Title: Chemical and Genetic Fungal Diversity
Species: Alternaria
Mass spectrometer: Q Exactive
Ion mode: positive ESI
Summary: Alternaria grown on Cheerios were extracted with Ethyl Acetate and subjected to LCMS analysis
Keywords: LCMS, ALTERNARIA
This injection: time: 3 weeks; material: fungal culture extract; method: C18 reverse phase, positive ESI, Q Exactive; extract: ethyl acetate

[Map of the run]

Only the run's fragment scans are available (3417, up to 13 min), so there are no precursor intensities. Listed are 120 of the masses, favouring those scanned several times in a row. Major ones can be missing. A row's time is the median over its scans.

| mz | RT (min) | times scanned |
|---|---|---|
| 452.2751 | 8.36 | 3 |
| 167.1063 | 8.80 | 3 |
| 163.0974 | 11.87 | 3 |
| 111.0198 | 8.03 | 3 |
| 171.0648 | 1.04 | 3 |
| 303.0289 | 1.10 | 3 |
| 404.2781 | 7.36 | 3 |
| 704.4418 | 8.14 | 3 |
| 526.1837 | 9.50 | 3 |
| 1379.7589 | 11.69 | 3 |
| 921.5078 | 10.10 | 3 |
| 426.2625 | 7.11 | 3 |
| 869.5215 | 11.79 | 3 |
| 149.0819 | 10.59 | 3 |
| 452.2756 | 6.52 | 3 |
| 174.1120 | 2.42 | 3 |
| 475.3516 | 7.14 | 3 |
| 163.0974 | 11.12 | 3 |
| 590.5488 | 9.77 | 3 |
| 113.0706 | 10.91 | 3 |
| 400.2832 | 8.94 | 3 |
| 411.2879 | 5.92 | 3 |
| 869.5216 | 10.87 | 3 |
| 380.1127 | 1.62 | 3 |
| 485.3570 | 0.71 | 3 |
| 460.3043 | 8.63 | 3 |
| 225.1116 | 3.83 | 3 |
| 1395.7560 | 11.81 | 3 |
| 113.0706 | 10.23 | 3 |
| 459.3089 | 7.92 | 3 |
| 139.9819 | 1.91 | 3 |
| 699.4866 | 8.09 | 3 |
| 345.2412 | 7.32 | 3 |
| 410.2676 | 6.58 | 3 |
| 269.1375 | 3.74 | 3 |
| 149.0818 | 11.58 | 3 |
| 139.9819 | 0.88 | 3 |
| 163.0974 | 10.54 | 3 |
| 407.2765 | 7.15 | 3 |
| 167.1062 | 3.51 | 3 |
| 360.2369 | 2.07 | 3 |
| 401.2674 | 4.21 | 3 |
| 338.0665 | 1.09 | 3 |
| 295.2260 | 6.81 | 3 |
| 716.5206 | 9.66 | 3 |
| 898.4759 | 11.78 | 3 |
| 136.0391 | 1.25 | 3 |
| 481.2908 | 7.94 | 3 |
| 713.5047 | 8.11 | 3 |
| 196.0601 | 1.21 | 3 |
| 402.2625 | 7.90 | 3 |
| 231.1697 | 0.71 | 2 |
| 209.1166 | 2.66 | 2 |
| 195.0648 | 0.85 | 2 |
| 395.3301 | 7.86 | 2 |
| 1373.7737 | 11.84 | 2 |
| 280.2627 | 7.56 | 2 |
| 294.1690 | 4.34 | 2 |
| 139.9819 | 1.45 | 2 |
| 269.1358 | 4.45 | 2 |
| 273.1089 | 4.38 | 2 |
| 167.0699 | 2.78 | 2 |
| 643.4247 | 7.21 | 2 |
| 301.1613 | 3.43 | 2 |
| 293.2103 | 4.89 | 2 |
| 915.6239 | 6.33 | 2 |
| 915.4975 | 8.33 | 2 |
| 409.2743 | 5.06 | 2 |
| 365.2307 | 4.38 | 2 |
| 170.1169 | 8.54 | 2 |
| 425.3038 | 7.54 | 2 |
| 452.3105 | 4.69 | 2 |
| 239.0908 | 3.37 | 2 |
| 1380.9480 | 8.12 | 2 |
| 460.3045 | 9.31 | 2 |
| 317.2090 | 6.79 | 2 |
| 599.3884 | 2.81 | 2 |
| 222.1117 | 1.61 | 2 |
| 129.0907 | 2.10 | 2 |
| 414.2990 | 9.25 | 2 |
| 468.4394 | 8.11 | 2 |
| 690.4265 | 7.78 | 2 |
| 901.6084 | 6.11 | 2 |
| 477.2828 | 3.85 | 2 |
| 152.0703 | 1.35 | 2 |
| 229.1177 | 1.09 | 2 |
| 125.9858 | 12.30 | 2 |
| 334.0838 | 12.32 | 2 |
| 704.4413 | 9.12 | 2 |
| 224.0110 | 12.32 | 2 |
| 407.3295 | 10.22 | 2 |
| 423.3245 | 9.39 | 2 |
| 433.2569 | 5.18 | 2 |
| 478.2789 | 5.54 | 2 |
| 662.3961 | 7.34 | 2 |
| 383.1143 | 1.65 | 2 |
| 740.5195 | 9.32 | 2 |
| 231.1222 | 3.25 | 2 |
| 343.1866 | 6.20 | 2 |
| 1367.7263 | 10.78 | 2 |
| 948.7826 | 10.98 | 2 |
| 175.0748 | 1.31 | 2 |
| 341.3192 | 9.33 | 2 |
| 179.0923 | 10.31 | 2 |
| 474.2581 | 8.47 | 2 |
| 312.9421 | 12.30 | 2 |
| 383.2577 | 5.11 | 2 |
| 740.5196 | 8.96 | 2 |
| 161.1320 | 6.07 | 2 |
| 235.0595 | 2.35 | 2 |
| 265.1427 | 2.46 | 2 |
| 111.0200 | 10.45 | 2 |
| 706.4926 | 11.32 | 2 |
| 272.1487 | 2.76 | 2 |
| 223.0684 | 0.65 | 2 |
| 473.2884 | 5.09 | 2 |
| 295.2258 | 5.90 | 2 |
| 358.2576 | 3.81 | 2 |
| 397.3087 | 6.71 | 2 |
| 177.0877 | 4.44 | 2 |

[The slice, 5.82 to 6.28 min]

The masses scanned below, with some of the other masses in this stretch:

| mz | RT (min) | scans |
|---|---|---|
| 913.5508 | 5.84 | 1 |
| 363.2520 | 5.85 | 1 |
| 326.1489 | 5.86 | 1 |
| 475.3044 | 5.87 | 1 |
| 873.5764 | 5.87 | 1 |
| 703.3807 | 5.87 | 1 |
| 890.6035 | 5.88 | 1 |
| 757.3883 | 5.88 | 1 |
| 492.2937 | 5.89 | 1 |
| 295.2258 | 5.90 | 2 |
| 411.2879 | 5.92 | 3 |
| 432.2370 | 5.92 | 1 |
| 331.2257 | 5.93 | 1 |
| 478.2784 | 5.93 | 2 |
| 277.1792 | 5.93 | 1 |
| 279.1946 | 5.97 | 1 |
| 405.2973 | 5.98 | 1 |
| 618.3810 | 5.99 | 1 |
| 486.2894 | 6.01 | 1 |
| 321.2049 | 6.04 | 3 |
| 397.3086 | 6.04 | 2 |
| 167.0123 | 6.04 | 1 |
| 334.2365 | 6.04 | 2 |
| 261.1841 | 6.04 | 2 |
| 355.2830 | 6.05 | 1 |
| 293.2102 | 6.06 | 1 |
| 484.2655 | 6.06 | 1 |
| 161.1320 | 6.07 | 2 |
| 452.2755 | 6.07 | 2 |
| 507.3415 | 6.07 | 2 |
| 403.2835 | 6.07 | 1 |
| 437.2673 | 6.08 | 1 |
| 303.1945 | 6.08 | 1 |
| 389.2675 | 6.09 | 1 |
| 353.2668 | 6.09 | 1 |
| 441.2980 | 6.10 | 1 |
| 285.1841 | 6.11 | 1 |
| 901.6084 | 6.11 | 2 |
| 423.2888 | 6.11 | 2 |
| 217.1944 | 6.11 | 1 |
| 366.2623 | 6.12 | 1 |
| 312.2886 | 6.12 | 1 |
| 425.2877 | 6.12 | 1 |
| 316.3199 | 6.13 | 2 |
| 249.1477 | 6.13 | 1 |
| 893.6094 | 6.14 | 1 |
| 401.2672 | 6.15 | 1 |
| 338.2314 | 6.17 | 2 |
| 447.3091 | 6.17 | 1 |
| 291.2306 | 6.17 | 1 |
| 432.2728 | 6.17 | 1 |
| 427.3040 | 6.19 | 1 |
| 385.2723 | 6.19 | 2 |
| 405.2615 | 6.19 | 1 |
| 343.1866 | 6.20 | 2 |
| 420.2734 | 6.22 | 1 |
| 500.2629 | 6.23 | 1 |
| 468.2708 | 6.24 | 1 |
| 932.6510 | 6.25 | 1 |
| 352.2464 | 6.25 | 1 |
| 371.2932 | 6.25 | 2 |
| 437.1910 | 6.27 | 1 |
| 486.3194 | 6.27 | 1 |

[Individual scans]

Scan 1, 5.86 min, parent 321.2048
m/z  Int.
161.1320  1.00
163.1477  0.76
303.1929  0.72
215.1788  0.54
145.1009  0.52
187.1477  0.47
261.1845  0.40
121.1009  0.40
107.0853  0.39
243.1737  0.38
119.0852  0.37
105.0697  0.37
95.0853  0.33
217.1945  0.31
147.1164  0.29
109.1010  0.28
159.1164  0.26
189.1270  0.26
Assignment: Composition C19H29O4+; not identified further.
Peak assignments: 261.1845 C17H25O2+ (loss of C2H4O2); 243.1737 C17H23O+ (loss of C2H6O3); 217.1945 C16H25+ (loss of C3H4O4); 215.1788 C16H23+ (loss of C3H6O4); 189.1270 C13H17O+ (loss of C6H12O3); 187.1477 C14H19+ (loss of C5H10O4); 163.1477 C12H19+ (loss of C7H10O4); 161.1320 C12H17+ (loss of C7H12O4); 159.1164 C12H15+ (loss of C7H14O4); 147.1164 C11H15+ (loss of C8H14O4); 145.1009 C11H13+ (loss of C8H16O4); 119.0852 C9H11+; 109.1010 C8H13+; 107.0853 C8H11+; 105.0697 C8H9+; 95.0853 C7H11+

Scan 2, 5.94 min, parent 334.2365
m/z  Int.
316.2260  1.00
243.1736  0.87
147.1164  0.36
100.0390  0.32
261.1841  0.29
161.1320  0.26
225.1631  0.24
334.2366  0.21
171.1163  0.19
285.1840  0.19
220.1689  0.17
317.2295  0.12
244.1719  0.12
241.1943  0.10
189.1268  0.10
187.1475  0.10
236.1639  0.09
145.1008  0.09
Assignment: Composition C20H32NO3+; not identified further.
Peak assignments: 334.2366 C20H32NO3+ (precursor); 316.2260 C20H30NO2+ (loss of H2O); 285.1840 C19H25O2+; 261.1841 C17H25O2+ (loss of C3H7NO); 243.1736 C17H23O+ (loss of C3H9NO2); 241.1943 C18H25+ (loss of C2H7NO3); 236.1639 C14H22NO2+ (loss of C6H10O); 225.1631 C17H21+; 220.1689 C14H22NO+ (loss of C6H10O2); 189.1268 C13H17O+ (loss of C7H15NO2); 187.1475 C14H19+ (loss of C6H13NO3); 171.1163 C13H15+ (loss of C7H17NO3); 161.1320 C12H17+ (loss of C8H15NO3); 147.1164 C11H15+ (loss of C9H17NO3); 145.1008 C11H13+ (loss of C9H19NO3); 100.0390 C4H6NO2+

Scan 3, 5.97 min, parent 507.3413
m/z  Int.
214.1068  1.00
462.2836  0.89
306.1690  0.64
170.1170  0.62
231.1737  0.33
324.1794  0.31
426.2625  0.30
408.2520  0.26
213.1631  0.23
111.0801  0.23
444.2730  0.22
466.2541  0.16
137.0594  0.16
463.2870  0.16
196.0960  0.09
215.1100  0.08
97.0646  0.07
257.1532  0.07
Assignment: Mass differences fit C2H7N to 462.2836. Candidate ion formulas, none certain: C28H47N2O6+ 0.71. Assuming C28H47N2O6+: fragment formulas: 462.2836 C26H40NO6+, 444.2730 C26H38NO5+, 426.2625 C26H36NO4+, 408.2520 C26H34NO3+, 324.1794 C17H26NO5+, 306.1690 C17H24NO4+, 257.1532 C17H21O2+, 231.1737 C16H23O+, 214.1068 C10H16NO4+, 213.1631 C16H21+, 196.0960 C10H14NO3+, 170.1170 C9H16NO2+, 137.0594 C8H9O2+, 111.0801 C7H11O+, 97.0646 C6H9O+. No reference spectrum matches.

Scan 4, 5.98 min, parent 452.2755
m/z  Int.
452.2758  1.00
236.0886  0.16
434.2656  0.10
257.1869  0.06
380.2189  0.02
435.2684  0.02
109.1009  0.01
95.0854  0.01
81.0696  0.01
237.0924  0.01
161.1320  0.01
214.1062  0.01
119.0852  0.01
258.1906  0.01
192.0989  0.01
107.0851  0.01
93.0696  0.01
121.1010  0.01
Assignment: [M+Na]+ of C26H39NO4; a weak lead is Antibiotic PF 1052, CCC(C)C1C(=O)C(=C(O)C2C3C(C)CC(C)CC3C=CC2C2(C)OC2C)C(=O)N1C or something close to it. Likely class: Pyrrolidines.
Peak assignments: 452.2758 C26H39NNaO4+ (precursor); 434.2656 C26H37NNaO3+ (loss of H2O); 380.2189 C22H31NNaO3+ (loss of C4H8O); 257.1869 C16H26NaO+ (loss of C10H13NO3); 236.0886 C10H15NNaO4+; 214.1062 C10H16NO4+; 192.0989 C9H15NNaO2+; 161.1320 C12H17+; 119.0852 C9H11+; 109.1009 C8H13+; 107.0851 C8H11+; 95.0854 C7H11+; 81.0696 C6H9+

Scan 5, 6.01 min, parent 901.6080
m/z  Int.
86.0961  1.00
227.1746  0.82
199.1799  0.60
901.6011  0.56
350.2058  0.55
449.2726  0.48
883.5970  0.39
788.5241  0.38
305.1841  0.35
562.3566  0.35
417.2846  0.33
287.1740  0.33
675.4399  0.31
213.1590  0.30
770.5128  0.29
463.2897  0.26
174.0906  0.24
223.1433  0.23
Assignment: Mass differences fit H2O to 883.5970. Fragments with one fitting formula: 86.0961 C5H12N+. Commonly read as 86.0961 (leucine or isoleucine immonium), though other structures fit. No confident formula. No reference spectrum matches.

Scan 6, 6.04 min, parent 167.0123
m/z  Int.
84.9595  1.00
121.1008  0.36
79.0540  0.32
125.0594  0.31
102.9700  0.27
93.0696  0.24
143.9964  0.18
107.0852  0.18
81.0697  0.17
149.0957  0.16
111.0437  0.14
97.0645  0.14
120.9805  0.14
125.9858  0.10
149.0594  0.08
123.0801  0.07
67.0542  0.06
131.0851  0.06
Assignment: Reads as calcium adduct ion (CaC5H7N2O2+). This scan alone may not settle the call.

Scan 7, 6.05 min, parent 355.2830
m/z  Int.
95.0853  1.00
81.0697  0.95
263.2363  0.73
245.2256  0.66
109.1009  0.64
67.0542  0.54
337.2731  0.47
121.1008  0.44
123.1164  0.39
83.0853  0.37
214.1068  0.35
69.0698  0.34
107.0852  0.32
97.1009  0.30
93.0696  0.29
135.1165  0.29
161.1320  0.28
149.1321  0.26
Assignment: Likely formula C21H38O4 ([M+H]+, ion C21H39O4+).
Peak assignments: 337.2731 C21H37O3+ (loss of H2O); 263.2363 C18H31O+ (loss of C3H8O3); 245.2256 C18H29+; 161.1320 C12H17+; 149.1321 C11H17+; 135.1165 C10H15+; 123.1164 C9H15+; 109.1009 C8H13+; 107.0852 C8H11+; 97.1009 C7H13+; 95.0853 C7H11+; 93.0696 C7H9+; 83.0853 C6H11+; 81.0697 C6H9+; 69.0698 C5H9+; 67.0542 C5H7+

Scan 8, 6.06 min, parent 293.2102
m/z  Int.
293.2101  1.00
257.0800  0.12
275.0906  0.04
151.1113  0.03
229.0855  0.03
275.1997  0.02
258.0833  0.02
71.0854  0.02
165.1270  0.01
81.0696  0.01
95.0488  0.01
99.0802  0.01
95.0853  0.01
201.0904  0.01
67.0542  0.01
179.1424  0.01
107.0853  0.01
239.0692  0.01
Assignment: Composition C18H29O3+; not identified further.

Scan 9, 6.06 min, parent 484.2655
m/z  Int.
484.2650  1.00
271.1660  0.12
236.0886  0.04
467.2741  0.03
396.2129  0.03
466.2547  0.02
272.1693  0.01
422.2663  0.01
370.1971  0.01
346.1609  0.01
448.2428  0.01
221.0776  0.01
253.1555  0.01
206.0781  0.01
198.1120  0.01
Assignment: Likely formula C26H39NO6 ([M+Na]+, ion C26H39NNaO6+).
Peak assignments: 484.2650 C26H39NNaO6+ (precursor); 466.2547 C26H37NNaO5+ (loss of H2O); 422.2663 C25H37NNaO3+ (loss of CH2O3); 396.2129 C22H31NNaO4+ (loss of C4H8O2); 370.1971 C20H29NNaO4+ (loss of C6H10O2); 346.1609 C17H25NNaO5+ (loss of C9H14O); 271.1660 C16H24NaO2+; 253.1555 C16H22NaO+; 236.0886 C10H15NNaO4+; 221.0776 C10H14NaO4+; 206.0781 C9H13NNaO3+; 198.1120 C10H16NO3+

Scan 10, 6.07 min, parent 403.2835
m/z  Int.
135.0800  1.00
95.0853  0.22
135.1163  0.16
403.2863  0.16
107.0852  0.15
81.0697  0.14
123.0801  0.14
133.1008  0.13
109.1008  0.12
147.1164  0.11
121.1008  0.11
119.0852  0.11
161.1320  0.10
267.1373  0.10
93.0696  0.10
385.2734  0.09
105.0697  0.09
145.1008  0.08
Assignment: Composition C25H39O4+; not identified further.
Peak assignments: 403.2863 C25H39O4+ (precursor); 385.2734 C25H37O3+ (loss of H2O); 161.1320 C12H17+; 147.1164 C11H15+; 145.1008 C11H13+; 135.1163 C10H15+; 135.0800 C9H11O+; 133.1008 C10H13+; 123.0801 C8H11O+; 119.0852 C9H11+; 109.1008 C8H13+; 107.0852 C8H11+; 105.0697 C8H9+; 95.0853 C7H11+; 93.0696 C7H9+; 81.0697 C6H9+

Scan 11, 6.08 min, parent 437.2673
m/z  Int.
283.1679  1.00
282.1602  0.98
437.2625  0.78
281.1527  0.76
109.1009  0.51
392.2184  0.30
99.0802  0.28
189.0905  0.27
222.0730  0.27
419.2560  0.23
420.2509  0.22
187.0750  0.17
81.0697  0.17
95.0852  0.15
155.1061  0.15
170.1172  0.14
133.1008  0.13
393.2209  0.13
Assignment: Composition C28H37O4+; not identified further.
Peak assignments: 437.2625 C28H37O4+ (precursor); 419.2560 C28H35O3+ (loss of H2O); 283.1679 C19H23O2+ (loss of C9H14O2); 282.1602 C19H22O2+•; 281.1527 C19H21O2+ (loss of C9H16O2); 189.0905 C12H13O2+; 187.0750 C12H11O2+; 155.1061 C9H15O2+; 133.1008 C10H13+; 109.1009 C8H13+; 99.0802 C6H11O+; 95.0852 C7H11+; 81.0697 C6H9+

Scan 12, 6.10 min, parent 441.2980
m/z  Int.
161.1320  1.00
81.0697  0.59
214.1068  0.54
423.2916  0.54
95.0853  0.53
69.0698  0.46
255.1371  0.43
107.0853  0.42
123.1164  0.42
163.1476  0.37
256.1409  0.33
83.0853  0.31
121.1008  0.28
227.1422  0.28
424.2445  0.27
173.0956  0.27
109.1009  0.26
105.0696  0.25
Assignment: Fragments with one fitting formula: 163.1476 C12H19+, 161.1320 C12H17+, 123.1164 C9H15+, 109.1009 C8H13+, 107.0853 C8H11+, 105.0696 C8H9+, 95.0853 C7H11+, 83.0853 C6H11+, 81.0697 C6H9+, 69.0698 C5H9+. No confident formula. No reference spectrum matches.

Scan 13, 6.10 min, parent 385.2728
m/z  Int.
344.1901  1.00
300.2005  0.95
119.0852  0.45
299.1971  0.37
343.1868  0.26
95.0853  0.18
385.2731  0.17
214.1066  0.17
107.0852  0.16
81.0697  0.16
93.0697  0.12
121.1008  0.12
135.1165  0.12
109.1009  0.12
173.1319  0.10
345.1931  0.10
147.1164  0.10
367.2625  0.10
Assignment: Composition C25H37O3+; not identified further. Some main peaks are unassigned, so the spectrum may be mixed.

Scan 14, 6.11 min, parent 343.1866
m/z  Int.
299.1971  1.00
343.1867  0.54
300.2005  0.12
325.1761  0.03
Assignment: Likely formula C19H28O4 ([M+Na]+, ion C19H28NaO4+).
Peak assignments: 343.1867 C19H28NaO4+ (precursor); 299.1971 C18H28NaO2+ (loss of CO2)

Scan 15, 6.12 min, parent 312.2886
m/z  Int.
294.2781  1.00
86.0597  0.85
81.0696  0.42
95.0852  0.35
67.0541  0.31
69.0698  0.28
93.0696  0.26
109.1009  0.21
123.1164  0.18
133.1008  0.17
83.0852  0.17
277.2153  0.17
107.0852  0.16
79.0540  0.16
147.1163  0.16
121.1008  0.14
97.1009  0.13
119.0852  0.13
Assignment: Tentatively the lipid SPB 19:2;O2 (C19H37NO2, [M+H]+).
Peak assignments: 294.2781 C19H36NO+ (loss of H2O); 147.1163 C11H15+; 133.1008 C10H13+; 123.1164 C9H15+ (loss of C10H23NO2); 119.0852 C9H11+; 109.1009 C8H13+; 107.0852 C8H11+; 97.1009 C7H13+; 95.0852 C7H11+; 93.0696 C7H9+; 86.0597 C4H8NO+; 83.0852 C6H11+; 81.0696 C6H9+; 79.0540 C6H7+; 69.0698 C5H9+; 67.0541 C5H7+

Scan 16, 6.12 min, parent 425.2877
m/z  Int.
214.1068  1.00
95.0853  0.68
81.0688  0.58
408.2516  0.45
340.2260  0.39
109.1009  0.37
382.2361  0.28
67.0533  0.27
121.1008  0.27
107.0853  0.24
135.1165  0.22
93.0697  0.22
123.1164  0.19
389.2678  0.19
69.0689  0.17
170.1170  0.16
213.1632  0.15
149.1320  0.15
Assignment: Likely formula C24H40O6 ([M+H]+, ion C24H41O6+).
Peak assignments: 389.2678 C24H37O4+ (loss of 2 H2O); 213.1632 C16H21+; 149.1320 C11H17+; 135.1165 C10H15+; 123.1164 C9H15+; 109.1009 C8H13+; 107.0853 C8H11+; 95.0853 C7H11+; 93.0697 C7H9+; 81.0688 C6H9+; 69.0689 C5H9+; 67.0533 C5H7+

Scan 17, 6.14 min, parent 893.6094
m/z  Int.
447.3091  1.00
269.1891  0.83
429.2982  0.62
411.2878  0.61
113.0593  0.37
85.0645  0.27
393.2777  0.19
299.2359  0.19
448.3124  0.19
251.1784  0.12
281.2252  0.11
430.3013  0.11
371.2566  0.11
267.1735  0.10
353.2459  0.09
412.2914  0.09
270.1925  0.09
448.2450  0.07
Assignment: Ion formula probably C54H85O10+.
Peak assignments: 447.3091 C27H43O5+; 429.2982 C27H41O4+; 411.2878 C27H39O3+; 393.2777 C27H37O2+; 371.2566 C24H35O3+; 353.2459 C24H33O2+; 299.2359 C21H31O+; 281.2252 C21H29+; 269.1891 C19H25O+; 267.1735 C19H23O+; 251.1784 C19H23+; 113.0593 C6H9O2+; 85.0645 C5H9O+

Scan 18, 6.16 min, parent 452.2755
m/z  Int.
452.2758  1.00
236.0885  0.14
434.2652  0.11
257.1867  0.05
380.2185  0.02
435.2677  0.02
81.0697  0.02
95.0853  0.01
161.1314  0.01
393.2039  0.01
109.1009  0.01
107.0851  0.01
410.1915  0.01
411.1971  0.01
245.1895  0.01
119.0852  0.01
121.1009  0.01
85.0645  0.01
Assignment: [M+Na]+ of C26H39NO4; probably Antibiotic PF 1052, CCC(C)C1C(=O)C(=C(O)C2C3C(C)CC(C)CC3C=CC2C2(C)OC2C)C(=O)N1C or a near isomer.
Peak assignments: 452.2758 C26H39NNaO4+ (precursor); 434.2652 C26H37NNaO3+ (loss of H2O); 393.2039 C23H30NaO4+ (loss of C3H9N); 380.2185 C22H31NNaO3+ (loss of C4H8O); 257.1867 C16H26NaO+ (loss of C10H13NO3); 245.1895 C17H25O+; 236.0885 C10H15NNaO4+; 161.1314 C12H17+; 119.0852 C9H11+; 109.1009 C8H13+; 107.0851 C8H11+; 95.0853 C7H11+; 85.0645 C5H9O+; 81.0697 C6H9+
Ranked candidates for C26H39NO4 [M+Na]+: 0.41 Antibiotic PF 1052, CCC(C)C1C(=O)C(=C(O)C2C3C(C)CC(C)CC3C=CC2C2(C)OC2C)C(=O)N1C; 0.04 C=C(C(C)O)C1C=CC2CC(C)CC(C)C2C1C(O)=C1C(=O)C(C(C)CC)N(C)C1=O; 0.03 Myceliothermophin F, CC=C(C)C1C(C)=CC2(C)CC(C)(O)CCC2C1C(=O)C1=CC(O)(CC(C)C)NC1=O; 0.52 something else

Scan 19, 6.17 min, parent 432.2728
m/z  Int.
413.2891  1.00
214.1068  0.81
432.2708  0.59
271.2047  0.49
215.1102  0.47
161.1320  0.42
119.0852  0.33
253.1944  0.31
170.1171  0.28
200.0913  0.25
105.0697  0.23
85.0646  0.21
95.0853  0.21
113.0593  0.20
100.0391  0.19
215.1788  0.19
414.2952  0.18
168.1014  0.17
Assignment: Composition C25H38NO5+; not identified further. This scan alone may not settle the call.
Peak assignments: 432.2708 C25H38NO5+ (precursor); 271.2047 C19H27O+ (loss of C6H11NO4); 253.1944 C19H25+ (loss of C6H13NO5); 215.1788 C16H23+; 214.1068 C10H16NO4+; 200.0913 C9H14NO4+; 170.1171 C9H16NO2+; 168.1014 C9H14NO2+; 161.1320 C12H17+; 119.0852 C9H11+; 113.0593 C6H9O2+; 105.0697 C8H9+; 100.0391 C4H6NO2+; 95.0853 C7H11+; 85.0646 C5H9O+

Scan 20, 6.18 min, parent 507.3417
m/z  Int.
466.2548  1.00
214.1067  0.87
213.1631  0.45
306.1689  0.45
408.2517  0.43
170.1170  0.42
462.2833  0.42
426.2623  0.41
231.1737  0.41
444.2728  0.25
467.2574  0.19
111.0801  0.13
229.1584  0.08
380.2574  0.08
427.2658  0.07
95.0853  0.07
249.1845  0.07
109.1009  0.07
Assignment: Mass differences fit C2H7N to 462.2833. Fragments with one fitting formula: 170.1170 C9H16NO2+, 111.0801 C7H11O+, 109.1009 C8H13+, 95.0853 C7H11+. No confident formula. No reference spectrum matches.

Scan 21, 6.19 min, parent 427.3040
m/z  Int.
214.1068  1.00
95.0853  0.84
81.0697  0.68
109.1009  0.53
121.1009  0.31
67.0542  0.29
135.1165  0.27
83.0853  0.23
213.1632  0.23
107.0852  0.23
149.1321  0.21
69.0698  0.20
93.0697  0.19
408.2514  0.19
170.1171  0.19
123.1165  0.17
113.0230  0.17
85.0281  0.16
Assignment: Likely formula C24H42O6 ([M+H]+, ion C24H43O6+).
Peak assignments: 213.1632 C16H21+; 149.1321 C11H17+; 135.1165 C10H15+; 123.1165 C9H15+; 113.0230 C5H5O3+; 109.1009 C8H13+; 107.0852 C8H11+; 95.0853 C7H11+; 93.0697 C7H9+; 85.0281 C4H5O2+; 83.0853 C6H11+; 81.0697 C6H9+; 69.0698 C5H9+; 67.0542 C5H7+

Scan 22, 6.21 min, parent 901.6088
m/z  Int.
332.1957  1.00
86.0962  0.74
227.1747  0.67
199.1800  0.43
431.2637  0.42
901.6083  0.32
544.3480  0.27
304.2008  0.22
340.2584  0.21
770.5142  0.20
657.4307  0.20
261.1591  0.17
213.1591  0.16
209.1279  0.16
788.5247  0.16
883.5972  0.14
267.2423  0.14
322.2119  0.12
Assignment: Mass differences fit H2O to 883.5972. Fragments with one fitting formula: 86.0962 C5H12N+. Commonly read as 86.0962 (leucine or isoleucine immonium), though other structures fit. No confident formula. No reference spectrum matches.

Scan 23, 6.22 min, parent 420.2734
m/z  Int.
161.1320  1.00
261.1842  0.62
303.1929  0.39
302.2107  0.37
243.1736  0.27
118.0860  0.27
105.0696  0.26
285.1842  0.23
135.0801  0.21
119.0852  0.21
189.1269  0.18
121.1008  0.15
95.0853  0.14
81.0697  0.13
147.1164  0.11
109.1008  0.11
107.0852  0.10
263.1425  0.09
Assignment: Ion formula probably C24H38NO5+.
Peak assignments: 302.2107 C19H28NO2+ (loss of C5H10O3); 285.1842 C19H25O2+ (loss of C5H13NO3); 261.1842 C17H25O2+ (loss of C7H13NO3); 243.1736 C17H23O+ (loss of C7H15NO4); 189.1269 C13H17O+; 161.1320 C12H17+; 147.1164 C11H15+; 135.0801 C9H11O+; 119.0852 C9H11+; 118.0860 C5H12NO2+; 109.1008 C8H13+; 107.0852 C8H11+; 105.0696 C8H9+; 95.0853 C7H11+; 81.0697 C6H9+

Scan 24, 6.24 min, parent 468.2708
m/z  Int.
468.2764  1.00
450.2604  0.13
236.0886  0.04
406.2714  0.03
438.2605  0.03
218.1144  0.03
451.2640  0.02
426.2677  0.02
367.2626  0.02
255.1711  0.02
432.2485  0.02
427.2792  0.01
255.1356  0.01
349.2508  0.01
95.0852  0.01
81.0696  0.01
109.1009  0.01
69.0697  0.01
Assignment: Mass differences fit H2O to 450.2604, CH2O to 438.2605. Candidate ion formulas, none certain: C21H43NO8P+ 0.75; C26H39NNaO5+ 0.25. If right, neutral C21H42NO8P, [M+H]+. Assuming C21H43NO8P+: peaks explained: 450.2604 C21H41NO7P+, 438.2605 C20H41NO7P+, 432.2485 C21H39NO6P+, 406.2714 C20H41NO5P+, 255.1711 C11H28O4P+, 255.1356 C10H24O5P+, 109.1009 C8H13+, 95.0852 C7H11+, 81.0696 C6H9+, 69.0697 C5H9+. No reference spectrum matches.

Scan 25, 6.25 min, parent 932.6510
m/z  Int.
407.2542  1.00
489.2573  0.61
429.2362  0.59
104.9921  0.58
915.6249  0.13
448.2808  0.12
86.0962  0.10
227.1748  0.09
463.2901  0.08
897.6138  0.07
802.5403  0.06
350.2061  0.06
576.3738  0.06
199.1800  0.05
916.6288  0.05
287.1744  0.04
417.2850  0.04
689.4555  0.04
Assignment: Ion formula probably C48H86N9O9+. This scan alone may not settle the call.
Peak assignments: 915.6249 C48H83N8O9+ (loss of NH3); 897.6138 C48H81N8O8+ (loss of H2O + NH3); 802.5403 C42H72N7O8+ (loss of C6H14N2O); 576.3738 C30H50N5O6+; 429.2362 C24H33N2O5+; 350.2061 C18H28N3O4+; 287.1744 C17H23N2O2+; 227.1748 C12H23N2O2+; 199.1800 C11H23N2O+; 86.0962 C5H12N+

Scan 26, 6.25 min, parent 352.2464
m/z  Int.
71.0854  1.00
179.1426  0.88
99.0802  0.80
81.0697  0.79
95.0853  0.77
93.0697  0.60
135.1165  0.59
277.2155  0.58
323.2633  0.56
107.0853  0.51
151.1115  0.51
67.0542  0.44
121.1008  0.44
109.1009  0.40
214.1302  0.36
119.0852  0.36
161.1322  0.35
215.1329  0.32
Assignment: Tentatively the lipid FA 18:3;O amide of glycine (C20H33NO4, [M+H]+).
Peak assignments: 277.2155 C18H29O2+ (loss of C2H5NO2); 179.1426 C12H19O+ (loss of C8H15NO3); 161.1322 C12H17+ (loss of C8H17NO4); 151.1115 C10H15O+; 135.1165 C10H15+; 119.0852 C9H11+; 109.1009 C8H13+; 107.0853 C8H11+; 99.0802 C6H11O+; 95.0853 C7H11+; 93.0697 C7H9+; 81.0697 C6H9+; 71.0854 C5H11+; 67.0542 C5H7+

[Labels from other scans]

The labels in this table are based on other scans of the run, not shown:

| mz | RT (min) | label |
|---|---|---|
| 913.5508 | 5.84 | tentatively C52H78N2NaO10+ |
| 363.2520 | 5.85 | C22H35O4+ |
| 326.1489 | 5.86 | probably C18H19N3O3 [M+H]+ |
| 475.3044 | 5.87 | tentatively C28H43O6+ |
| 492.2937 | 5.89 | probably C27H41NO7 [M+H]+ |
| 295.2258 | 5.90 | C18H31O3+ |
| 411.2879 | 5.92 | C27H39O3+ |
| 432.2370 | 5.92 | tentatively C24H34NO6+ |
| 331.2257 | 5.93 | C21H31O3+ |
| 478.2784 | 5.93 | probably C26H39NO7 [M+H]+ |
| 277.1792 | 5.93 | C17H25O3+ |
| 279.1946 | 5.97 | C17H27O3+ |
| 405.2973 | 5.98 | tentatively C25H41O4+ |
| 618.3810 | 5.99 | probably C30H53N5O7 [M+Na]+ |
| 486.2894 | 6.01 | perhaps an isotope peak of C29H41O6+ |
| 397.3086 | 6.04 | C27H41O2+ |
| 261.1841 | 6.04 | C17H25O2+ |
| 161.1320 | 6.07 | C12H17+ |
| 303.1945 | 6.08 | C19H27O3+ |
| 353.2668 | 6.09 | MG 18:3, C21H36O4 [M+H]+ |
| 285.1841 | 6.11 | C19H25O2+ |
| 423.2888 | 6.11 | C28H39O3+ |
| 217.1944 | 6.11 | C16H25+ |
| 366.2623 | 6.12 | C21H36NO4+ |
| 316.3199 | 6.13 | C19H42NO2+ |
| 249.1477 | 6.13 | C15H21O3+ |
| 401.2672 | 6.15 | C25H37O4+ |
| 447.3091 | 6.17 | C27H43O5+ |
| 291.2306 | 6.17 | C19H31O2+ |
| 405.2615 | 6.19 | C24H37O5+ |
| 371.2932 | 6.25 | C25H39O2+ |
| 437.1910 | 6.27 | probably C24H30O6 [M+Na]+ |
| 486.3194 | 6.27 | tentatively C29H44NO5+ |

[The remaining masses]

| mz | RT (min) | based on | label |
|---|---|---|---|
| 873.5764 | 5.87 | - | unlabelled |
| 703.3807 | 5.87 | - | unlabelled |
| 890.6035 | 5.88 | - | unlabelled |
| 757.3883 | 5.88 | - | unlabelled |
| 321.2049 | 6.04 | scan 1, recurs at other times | C19H29O4+ (perhaps background, or a peak's tail) |
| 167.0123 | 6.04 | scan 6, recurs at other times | probably a calcium adduct ion (perhaps background, or a peak's tail) |
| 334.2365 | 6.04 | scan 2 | C20H32NO3+ |
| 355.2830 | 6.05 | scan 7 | probably C21H38O4 [M+H]+ |
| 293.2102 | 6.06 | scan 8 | probably C18H29O3+ |
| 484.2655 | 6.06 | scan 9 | probably C26H39NO6 [M+Na]+ |
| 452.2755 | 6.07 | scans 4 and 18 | likely Antibiotic PF 1052 or an isomer, C26H39NO4 [M+Na]+ |
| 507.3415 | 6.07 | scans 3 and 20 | unlabelled |
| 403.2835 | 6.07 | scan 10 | C25H39O4+ |
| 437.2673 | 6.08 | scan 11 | C28H37O4+ |
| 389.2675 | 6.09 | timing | probably [M+H-2H2O]+ of the molecule that gives 425.2877 (C24H40O6) |
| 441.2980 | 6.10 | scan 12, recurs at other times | unlabelled (perhaps background, or a peak's tail) |
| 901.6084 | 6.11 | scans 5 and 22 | unlabelled |
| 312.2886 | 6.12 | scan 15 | tentatively SPB 19:2;O2, C19H37NO2 [M+H]+ |
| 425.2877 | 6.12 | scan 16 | probably C24H40O6 [M+H]+ |
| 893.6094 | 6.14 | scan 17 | tentatively C54H85O10+ |
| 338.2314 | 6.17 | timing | probably [M+NH4]+ of the molecule that gives 343.1866 (C19H28O4) |
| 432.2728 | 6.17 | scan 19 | probably C25H38NO5+ |
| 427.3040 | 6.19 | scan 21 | probably C24H42O6 [M+H]+ |
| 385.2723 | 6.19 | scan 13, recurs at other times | probably C25H37O3+ (the spectrum may be mixed) (perhaps background, or a peak's tail) |
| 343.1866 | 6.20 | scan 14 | probably C19H28O4 [M+Na]+ |
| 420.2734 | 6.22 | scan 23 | tentatively C24H38NO5+ |
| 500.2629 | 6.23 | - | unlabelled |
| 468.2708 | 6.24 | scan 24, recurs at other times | unlabelled (perhaps background, or a peak's tail) |
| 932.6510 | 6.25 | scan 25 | tentatively C48H86N9O9+ |
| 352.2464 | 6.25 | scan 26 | tentatively FA 18:3;O amide of glycine, C20H33NO4 [M+H]+ |

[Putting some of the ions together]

- At 6.12 min, 2 masses probably come from one molecule, C24H40O6: 425.2877 [M+H]+ and 389.2675 [M+H-2H2O]+.
- At 6.20 min, 2 masses probably come from one molecule, C19H28O4: 343.1866 [M+Na]+ and 338.2314 [M+NH4]+.